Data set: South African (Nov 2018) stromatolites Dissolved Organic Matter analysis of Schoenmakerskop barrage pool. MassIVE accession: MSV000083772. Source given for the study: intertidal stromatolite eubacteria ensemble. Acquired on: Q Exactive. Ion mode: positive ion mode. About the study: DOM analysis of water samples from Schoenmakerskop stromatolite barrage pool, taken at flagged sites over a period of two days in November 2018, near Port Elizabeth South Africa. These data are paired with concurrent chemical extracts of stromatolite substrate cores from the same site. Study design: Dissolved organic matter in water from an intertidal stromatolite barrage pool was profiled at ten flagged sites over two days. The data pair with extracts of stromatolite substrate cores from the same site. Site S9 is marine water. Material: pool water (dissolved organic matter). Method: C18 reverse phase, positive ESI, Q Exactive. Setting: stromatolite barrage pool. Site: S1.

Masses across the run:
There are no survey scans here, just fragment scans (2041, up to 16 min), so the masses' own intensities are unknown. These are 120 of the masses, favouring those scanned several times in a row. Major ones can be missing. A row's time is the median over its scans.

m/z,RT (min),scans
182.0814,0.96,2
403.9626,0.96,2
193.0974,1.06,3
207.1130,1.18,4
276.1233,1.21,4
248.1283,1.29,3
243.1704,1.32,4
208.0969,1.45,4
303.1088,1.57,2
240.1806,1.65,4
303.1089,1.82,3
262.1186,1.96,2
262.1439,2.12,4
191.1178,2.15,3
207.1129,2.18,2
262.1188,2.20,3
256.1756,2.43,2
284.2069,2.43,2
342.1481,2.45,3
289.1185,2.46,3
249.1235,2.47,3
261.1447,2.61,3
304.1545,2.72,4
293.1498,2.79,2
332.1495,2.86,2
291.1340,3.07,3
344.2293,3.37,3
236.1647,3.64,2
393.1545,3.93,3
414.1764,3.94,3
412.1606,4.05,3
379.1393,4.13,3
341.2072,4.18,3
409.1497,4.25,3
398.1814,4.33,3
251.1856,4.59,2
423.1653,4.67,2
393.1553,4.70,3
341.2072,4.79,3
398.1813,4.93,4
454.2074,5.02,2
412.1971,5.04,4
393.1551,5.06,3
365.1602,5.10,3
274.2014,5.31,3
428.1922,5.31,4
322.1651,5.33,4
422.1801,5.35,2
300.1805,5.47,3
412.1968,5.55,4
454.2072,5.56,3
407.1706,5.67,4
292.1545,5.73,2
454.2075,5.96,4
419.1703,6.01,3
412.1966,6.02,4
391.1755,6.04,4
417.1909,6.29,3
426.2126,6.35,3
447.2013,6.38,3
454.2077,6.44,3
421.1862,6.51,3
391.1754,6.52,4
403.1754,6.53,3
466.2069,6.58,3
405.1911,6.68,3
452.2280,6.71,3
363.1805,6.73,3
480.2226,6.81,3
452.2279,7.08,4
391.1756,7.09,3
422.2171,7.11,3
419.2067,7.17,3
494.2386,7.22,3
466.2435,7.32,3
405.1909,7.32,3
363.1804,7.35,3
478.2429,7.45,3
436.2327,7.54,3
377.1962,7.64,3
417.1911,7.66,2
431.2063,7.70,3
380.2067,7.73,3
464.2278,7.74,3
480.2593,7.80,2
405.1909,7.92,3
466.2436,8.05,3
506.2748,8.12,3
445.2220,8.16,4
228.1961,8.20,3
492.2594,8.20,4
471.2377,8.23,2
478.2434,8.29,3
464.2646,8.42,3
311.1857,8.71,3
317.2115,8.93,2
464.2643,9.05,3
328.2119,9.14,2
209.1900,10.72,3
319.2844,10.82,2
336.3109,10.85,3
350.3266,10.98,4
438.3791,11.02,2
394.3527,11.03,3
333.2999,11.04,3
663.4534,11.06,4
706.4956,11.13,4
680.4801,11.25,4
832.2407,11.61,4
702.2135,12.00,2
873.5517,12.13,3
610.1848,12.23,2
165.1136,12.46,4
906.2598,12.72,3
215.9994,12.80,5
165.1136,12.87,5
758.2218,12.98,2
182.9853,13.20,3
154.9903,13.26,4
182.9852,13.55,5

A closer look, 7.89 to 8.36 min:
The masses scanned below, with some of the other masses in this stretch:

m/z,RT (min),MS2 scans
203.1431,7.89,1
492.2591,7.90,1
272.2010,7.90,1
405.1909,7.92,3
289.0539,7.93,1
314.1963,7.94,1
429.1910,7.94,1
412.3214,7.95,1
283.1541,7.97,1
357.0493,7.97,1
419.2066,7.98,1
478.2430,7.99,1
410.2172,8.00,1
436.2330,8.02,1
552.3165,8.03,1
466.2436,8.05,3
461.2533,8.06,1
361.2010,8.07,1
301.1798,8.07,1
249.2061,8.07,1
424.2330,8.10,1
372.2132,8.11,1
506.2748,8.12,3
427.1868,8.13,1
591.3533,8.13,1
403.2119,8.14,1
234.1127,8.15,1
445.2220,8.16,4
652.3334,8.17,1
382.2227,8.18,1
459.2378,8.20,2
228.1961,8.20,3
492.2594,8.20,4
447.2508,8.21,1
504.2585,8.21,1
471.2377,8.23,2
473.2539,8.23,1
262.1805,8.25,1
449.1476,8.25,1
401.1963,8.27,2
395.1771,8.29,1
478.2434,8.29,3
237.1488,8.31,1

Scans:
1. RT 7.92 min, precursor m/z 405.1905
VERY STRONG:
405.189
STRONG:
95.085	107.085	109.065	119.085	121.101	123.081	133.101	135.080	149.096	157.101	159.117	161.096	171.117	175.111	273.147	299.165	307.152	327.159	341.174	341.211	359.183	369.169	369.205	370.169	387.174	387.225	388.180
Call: Tentative composition C22H29O7+. Estimated probability 0.64.
Fragment ions:
405.189 C22H29O7+ precursor
369.169 C22H25O5+ (loss of 2 H2O)
341.174 C21H25O4+ (loss of CH2O2 + H2O)
327.159 C20H23O4+ (loss of C2H6O3)
299.165 C19H23O3+ (loss of C3H6O4)
175.111 C12H15O+
171.117 C13H15+
161.096 C11H13O+
159.117 C12H15+
157.101 C12H13+
149.096 C10H13O+
135.080 C9H11O+
133.101 C10H13+
123.081 C8H11O+
121.101 C9H13+
119.085 C9H11+
109.065 C7H9O+
107.085 C8H11+
95.085 C7H11+

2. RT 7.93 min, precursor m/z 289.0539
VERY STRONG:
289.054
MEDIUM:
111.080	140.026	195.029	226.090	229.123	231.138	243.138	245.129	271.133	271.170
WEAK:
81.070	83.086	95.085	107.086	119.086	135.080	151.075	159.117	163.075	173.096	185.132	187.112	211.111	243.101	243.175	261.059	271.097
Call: Losses from the precursor: CO to 261.059. Small ions: 135.080 C9H11O+, 119.086 C9H11+, 83.086 C6H11+, 81.070 C6H9+.

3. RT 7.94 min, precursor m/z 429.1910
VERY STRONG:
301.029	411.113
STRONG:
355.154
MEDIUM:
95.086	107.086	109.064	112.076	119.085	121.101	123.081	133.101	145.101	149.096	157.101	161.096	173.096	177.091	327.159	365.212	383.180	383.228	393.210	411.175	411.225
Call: Small ions: 145.101 C11H13+, 119.085 C9H11+, 112.076 C6H10NO+, 95.086 C7H11+.

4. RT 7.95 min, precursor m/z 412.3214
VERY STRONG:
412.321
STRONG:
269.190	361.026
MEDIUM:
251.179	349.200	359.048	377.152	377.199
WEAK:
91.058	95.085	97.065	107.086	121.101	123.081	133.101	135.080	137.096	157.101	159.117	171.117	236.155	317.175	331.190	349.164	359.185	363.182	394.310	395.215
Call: Ion formula C27H42NO2+; adduct and structure open.

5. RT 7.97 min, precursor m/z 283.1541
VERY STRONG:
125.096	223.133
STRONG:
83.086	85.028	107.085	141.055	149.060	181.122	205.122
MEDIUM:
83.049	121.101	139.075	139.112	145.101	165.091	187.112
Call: Ion C15H23O5+, likely [M+H]+ of C15H22O5; structure open. Estimated probability 0.89.
Fragment ions:
223.133 C13H19O3+ (loss of C2H4O2)
205.122 C13H17O2+ (loss of C2H6O3)
187.112 C13H15O+
181.122 C11H17O2+ (loss of C4H6O3)
165.091 C10H13O2+ (loss of C5H10O3)
149.060 C9H9O2+ (loss of C6H14O3)
145.101 C11H13+ (loss of C4H10O5)
141.055 C7H9O3+ (loss of C8H14O2)
139.112 C9H15O+ (loss of C6H8O4)
139.075 C8H11O2+ (loss of C7H12O3)
125.096 C8H13O+ (loss of C7H10O4)
121.101 C9H13+ (loss of C6H10O5)
107.085 C8H11+ (loss of C7H12O5)
85.028 C4H5O2+ (loss of C11H18O3)
83.086 C6H11+
83.049 C5H7O+

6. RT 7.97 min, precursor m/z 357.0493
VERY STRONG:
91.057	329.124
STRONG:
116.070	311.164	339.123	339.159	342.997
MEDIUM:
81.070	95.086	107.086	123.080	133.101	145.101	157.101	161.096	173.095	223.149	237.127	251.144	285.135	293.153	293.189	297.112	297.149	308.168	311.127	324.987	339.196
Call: Small ions: 145.101 C11H13+, 133.101 C10H13+, 123.080 C8H11O+, 116.070 C5H10NO2+, 107.086 C8H11+, 95.086 C7H11+, 81.070 C6H9+.

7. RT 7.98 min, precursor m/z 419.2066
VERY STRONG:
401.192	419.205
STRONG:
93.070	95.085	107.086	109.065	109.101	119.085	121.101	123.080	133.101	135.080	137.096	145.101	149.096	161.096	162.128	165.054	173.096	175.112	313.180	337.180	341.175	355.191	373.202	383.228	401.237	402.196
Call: Ion formula C23H31O7+; adduct and structure open. Estimated probability 0.98.
Fragment ions:
419.205 C23H31O7+ precursor
373.202 C22H29O5+ (loss of CH2O2)
355.191 C22H27O4+ (loss of CH2O2 + H2O)
341.175 C21H25O4+ (loss of C2H6O3)
337.180 C22H25O3+
313.180 C20H25O3+ (loss of C3H6O4)
175.112 C12H15O+
173.096 C12H13O+
165.054 C9H9O3+
161.096 C11H13O+
149.096 C10H13O+
145.101 C11H13+
137.096 C9H13O+
135.080 C9H11O+
133.101 C10H13+
123.080 C8H11O+
121.101 C9H13+
119.085 C9H11+
109.101 C8H13+
109.065 C7H9O+
107.086 C8H11+
95.085 C7H11+
93.070 C7H9+

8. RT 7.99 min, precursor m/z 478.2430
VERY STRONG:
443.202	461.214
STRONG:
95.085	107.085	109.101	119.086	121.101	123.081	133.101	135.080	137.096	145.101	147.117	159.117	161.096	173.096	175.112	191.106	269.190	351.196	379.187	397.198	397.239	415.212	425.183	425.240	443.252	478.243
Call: Ion formula C25H36NO8+; adduct and structure open. Estimated probability 0.97.
Fragment ions:
478.243 C25H36NO8+ precursor
425.240 C22H35NO7+•
415.212 C24H31O6+ (loss of CH5NO2)
351.196 C23H27O3+
269.190 C19H25O+
191.106 C12H15O2+
175.112 C12H15O+
173.096 C12H13O+
161.096 C11H13O+
159.117 C12H15+
147.117 C11H15+
145.101 C11H13+
137.096 C9H13O+
135.080 C9H11O+
133.101 C10H13+
123.081 C8H11O+
121.101 C9H13+
119.086 C9H11+
109.101 C8H13+
107.085 C8H11+
95.085 C7H11+

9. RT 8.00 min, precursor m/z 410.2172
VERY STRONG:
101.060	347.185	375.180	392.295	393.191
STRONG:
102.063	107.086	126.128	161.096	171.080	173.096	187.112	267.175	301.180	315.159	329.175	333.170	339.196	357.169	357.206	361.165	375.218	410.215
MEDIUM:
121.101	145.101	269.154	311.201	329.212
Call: Ion C21H32NO7+, likely [M+NH4]+ of C21H28O7; structure open. Estimated probability 0.87.
Fragment ions:
410.215 C21H32NO7+ precursor
393.191 C21H29O7+ (loss of NH3)
375.180 C21H27O6+ (loss of H2O + NH3)
361.165 C20H25O6+
357.169 C21H25O5+ (loss of 2 H2O + NH3)
347.185 C20H27O5+ (loss of CH5NO2)
333.170 C19H25O5+ (loss of C2H7NO2)
329.175 C20H25O4+
315.159 C19H23O4+
301.180 C19H25O3+ (loss of C2H7NO4)
269.154 C18H21O2+
267.175 C19H23O+
187.112 C13H15O+
173.096 C12H13O+
171.080 C12H11O+
161.096 C11H13O+
145.101 C11H13+
121.101 C9H13+
107.086 C8H11+
101.060 C5H9O2+

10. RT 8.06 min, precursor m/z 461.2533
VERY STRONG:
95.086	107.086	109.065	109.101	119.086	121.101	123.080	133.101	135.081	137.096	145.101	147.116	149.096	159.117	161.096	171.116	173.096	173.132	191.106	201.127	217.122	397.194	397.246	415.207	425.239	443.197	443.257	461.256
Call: Ion formula C26H37O7+; adduct and structure open. Estimated probability 1.00.
Fragment ions:
461.256 C26H37O7+ precursor
217.122 C14H17O2+
201.127 C14H17O+
191.106 C12H15O2+
173.132 C13H17+
173.096 C12H13O+
171.116 C13H15+
161.096 C11H13O+
159.117 C12H15+
149.096 C10H13O+
147.116 C11H15+
145.101 C11H13+
137.096 C9H13O+
135.081 C9H11O+
133.101 C10H13+
123.080 C8H11O+
121.101 C9H13+
119.086 C9H11+
109.101 C8H13+
109.065 C7H9O+
107.086 C8H11+
95.086 C7H11+

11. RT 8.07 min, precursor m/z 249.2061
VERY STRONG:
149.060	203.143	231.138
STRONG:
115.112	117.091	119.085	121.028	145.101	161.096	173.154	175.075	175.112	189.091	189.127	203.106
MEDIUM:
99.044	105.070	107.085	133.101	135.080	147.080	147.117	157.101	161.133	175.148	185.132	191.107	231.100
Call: Ion C13H29O4+, likely [M+H]+ of C13H28O4; structure open. Some main peaks are unassigned, so the spectrum may be mixed.

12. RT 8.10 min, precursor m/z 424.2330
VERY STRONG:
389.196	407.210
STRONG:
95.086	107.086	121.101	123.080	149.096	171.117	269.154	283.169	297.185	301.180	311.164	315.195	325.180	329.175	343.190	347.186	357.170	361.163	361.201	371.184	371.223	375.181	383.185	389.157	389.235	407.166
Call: Ion C22H34NO7+, likely [M+NH4]+ of C22H30O7; structure open. Estimated probability 0.96.
Fragment ions:
389.196 C22H29O6+ (loss of H2O + NH3)
375.181 C21H27O6+
371.184 C22H27O5+ (loss of 2 H2O + NH3)
361.201 C21H29O5+ (loss of CH5NO2)
361.163 C20H25O6+
357.170 C21H25O5+
347.186 C20H27O5+ (loss of C2H7NO2)
343.190 C21H27O4+
329.175 C20H25O4+
325.180 C21H25O3+
315.195 C20H27O3+ (loss of C2H7NO4)
311.164 C20H23O3+
301.180 C19H25O3+ (loss of C3H9NO4)
297.185 C20H25O2+
283.169 C19H23O2+
171.117 C13H15+
149.096 C10H13O+
123.080 C8H11O+
121.101 C9H13+
107.086 C8H11+
95.086 C7H11+

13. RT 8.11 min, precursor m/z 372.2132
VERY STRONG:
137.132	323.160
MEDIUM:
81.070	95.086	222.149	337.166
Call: Candidate ion formulas, none certain: C17H30N3O6+, score 0.61. The first would be C17H29N3O6 as [M+H]+. If C17H30N3O6+: peaks explained: 323.160 C16H23N2O5+, 222.149 C13H20NO2+, 137.132 C10H17+, 95.086 C7H11+, 81.070 C6H9+.

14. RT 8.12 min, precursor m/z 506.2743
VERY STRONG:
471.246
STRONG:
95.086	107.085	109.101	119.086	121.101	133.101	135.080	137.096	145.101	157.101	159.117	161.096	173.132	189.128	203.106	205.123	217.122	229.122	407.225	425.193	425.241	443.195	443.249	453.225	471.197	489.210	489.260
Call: Tentative composition C27H40NO8+. Estimated probability 0.59.
Fragment ions:
425.241 C22H35NO7+•
229.122 C15H17O2+
217.122 C14H17O2+
205.123 C13H17O2+
203.106 C13H15O2+
189.128 C13H17O+
173.132 C13H17+
161.096 C11H13O+
159.117 C12H15+
157.101 C12H13+
145.101 C11H13+
137.096 C9H13O+
135.080 C9H11O+
133.101 C10H13+
121.101 C9H13+
119.086 C9H11+
109.101 C8H13+
107.085 C8H11+
95.086 C7H11+

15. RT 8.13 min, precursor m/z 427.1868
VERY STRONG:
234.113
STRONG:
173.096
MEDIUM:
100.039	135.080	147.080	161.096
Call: Tentatively CC(C)(c1ccc(OCC2CNC(=O)O2)cc1)c1ccc(OCC2CNC(=O)O2)cc1 (C23H26N2O6, [M+H]+). Estimated probability 0.56.
Ranked candidates for C23H26N2O6 [M+H]+:
CC(C)(c1ccc(OCC2CNC(=O)O2)cc1)c1ccc(OCC2CNC(=O)O2)cc1 (0.56)
something else (0.44)
Fragment ions:
234.113 C13H16NO3+ (loss of C10H11NO3)
173.096 C12H13O+
161.096 C11H13O+
147.080 C10H11O+
135.080 C9H11O+
100.039 C4H6NO2+

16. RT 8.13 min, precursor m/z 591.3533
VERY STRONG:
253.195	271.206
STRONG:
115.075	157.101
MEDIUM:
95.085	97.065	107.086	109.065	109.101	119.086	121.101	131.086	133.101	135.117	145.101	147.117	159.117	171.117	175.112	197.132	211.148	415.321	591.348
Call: Ion C33H51O9+, likely [M+H]+ of C33H50O9; structure open. Estimated probability 0.82.
Ranked candidates for C33H50O9 [M+H]+:
CC1CCC2(OC1)OC1CC3C4CC=C5CC(OC(=O)C(O)C(O)C(O)C(O)C=O)CCC5(C)C4CCC3(C)C1C2C (0.20)
CC1CCC2(OC1)OC1CC3C4CC=C5CC(OC6OC(C(=O)O)C(O)C(O)C6O)CCC5(C)C4CCC3(C)C1C2C (in silico) (0.14)
something else (0.66)
Fragment ions:
591.348 C33H51O9+ precursor
415.321 C27H43O3+ (loss of C6H8O6)
271.206 C19H27O+
253.195 C19H25+
211.148 C16H19+
197.132 C15H17+
175.112 C12H15O+
171.117 C13H15+
159.117 C12H15+
157.101 C12H13+
147.117 C11H15+
145.101 C11H13+
135.117 C10H15+
133.101 C10H13+
131.086 C10H11+
121.101 C9H13+
119.086 C9H11+
115.075 C6H11O2+
109.101 C8H13+
109.065 C7H9O+
107.086 C8H11+
97.065 C6H9O+
95.085 C7H11+

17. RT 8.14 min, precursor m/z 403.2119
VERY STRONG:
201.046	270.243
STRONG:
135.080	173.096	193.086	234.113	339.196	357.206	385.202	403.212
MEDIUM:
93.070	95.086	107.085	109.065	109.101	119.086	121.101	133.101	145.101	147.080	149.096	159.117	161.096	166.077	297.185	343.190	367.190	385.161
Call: Tentative composition C23H31O6+.

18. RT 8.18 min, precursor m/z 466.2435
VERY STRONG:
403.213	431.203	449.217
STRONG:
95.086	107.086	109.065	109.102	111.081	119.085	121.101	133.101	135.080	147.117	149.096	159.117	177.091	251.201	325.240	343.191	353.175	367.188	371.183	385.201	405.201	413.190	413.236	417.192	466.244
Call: Ion formula C24H36NO8+; adduct and structure open. Estimated probability 0.99.
Fragment ions:
466.244 C24H36NO8+ precursor
449.217 C24H33O8+ (loss of NH3)
417.192 C23H29O7+
385.201 C23H29O5+
353.175 C22H25O4+
343.191 C21H27O4+ (loss of C3H9NO4)
325.240 C22H31NO+•
251.201 C16H27O2+
177.091 C11H13O2+
159.117 C12H15+
149.096 C10H13O+
147.117 C11H15+
135.080 C9H11O+
133.101 C10H13+
121.101 C9H13+
119.085 C9H11+
111.081 C7H11O+
109.102 C8H13+
109.065 C7H9O+
107.086 C8H11+
95.086 C7H11+

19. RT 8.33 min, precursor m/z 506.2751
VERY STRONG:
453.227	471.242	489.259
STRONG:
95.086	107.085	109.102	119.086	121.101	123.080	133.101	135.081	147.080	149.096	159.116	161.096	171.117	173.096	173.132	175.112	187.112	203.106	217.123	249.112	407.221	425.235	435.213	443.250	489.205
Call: Tentative composition C27H40NO8+. Estimated probability 0.59.
Fragment ions:
453.227 C27H33O6+ (loss of 2 H2O + NH3)
443.250 C22H37NO8+•
407.221 C26H31O4+
249.112 C14H17O4+
217.123 C14H17O2+
203.106 C13H15O2+
187.112 C13H15O+
175.112 C12H15O+
173.132 C13H17+
173.096 C12H13O+
171.117 C13H15+
161.096 C11H13O+
159.116 C12H15+
149.096 C10H13O+
147.080 C10H11O+
135.081 C9H11O+
133.101 C10H13+
123.080 C8H11O+
121.101 C9H13+
119.086 C9H11+
109.102 C8H13+
107.085 C8H11+
95.086 C7H11+

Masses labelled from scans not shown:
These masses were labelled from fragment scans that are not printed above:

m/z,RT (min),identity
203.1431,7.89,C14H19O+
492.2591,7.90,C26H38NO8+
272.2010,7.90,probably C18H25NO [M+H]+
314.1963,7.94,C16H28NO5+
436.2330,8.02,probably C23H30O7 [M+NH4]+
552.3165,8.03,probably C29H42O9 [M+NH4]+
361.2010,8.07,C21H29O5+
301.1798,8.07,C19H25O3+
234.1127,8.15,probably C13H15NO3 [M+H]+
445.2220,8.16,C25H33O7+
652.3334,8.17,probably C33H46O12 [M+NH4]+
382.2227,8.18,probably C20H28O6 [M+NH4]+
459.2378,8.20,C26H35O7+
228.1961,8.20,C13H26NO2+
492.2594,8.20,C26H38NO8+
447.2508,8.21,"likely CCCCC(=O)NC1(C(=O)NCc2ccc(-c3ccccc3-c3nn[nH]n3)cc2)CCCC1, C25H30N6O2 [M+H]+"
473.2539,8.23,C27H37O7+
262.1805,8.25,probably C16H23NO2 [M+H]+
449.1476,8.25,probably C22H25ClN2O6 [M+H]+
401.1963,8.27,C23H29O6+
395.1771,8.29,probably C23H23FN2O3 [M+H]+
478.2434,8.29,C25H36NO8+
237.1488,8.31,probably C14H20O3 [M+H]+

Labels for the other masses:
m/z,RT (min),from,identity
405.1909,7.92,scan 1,tentatively C22H29O7+
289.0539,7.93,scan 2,unlabelled
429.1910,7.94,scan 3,unlabelled
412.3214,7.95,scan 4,probably C27H42NO2+
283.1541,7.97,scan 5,probably C15H22O5 [M+H]+
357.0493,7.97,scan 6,unlabelled
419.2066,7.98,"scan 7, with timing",probably [M+H]+ of the molecule that gives 436.2330 (C23H30O7)
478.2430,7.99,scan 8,C25H36NO8+
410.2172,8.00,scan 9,probably C21H28O7 [M+NH4]+
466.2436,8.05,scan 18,C24H36NO8+
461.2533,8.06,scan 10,C26H37O7+
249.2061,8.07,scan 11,probably C13H28O4 [M+H]+ (the spectrum may be mixed)
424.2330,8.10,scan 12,probably C22H30O7 [M+NH4]+
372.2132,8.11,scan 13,unlabelled
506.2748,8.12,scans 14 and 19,tentatively C27H40NO8+
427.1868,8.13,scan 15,"tentatively CC(C)(c1ccc(OCC2CNC(=O)O2)cc1)c1ccc(OCC2CNC(=O)O2)cc1, C23H26N2O6 [M+H]+, usually a lab contaminant"
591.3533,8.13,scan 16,probably C33H50O9 [M+H]+
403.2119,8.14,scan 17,tentatively C23H31O6+
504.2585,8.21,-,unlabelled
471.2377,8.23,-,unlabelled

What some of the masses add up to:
- At 8.02 min, 2 masses probably come from one molecule, C23H30O7: 436.2330 [M+NH4]+ and 419.2066 [M+H]+.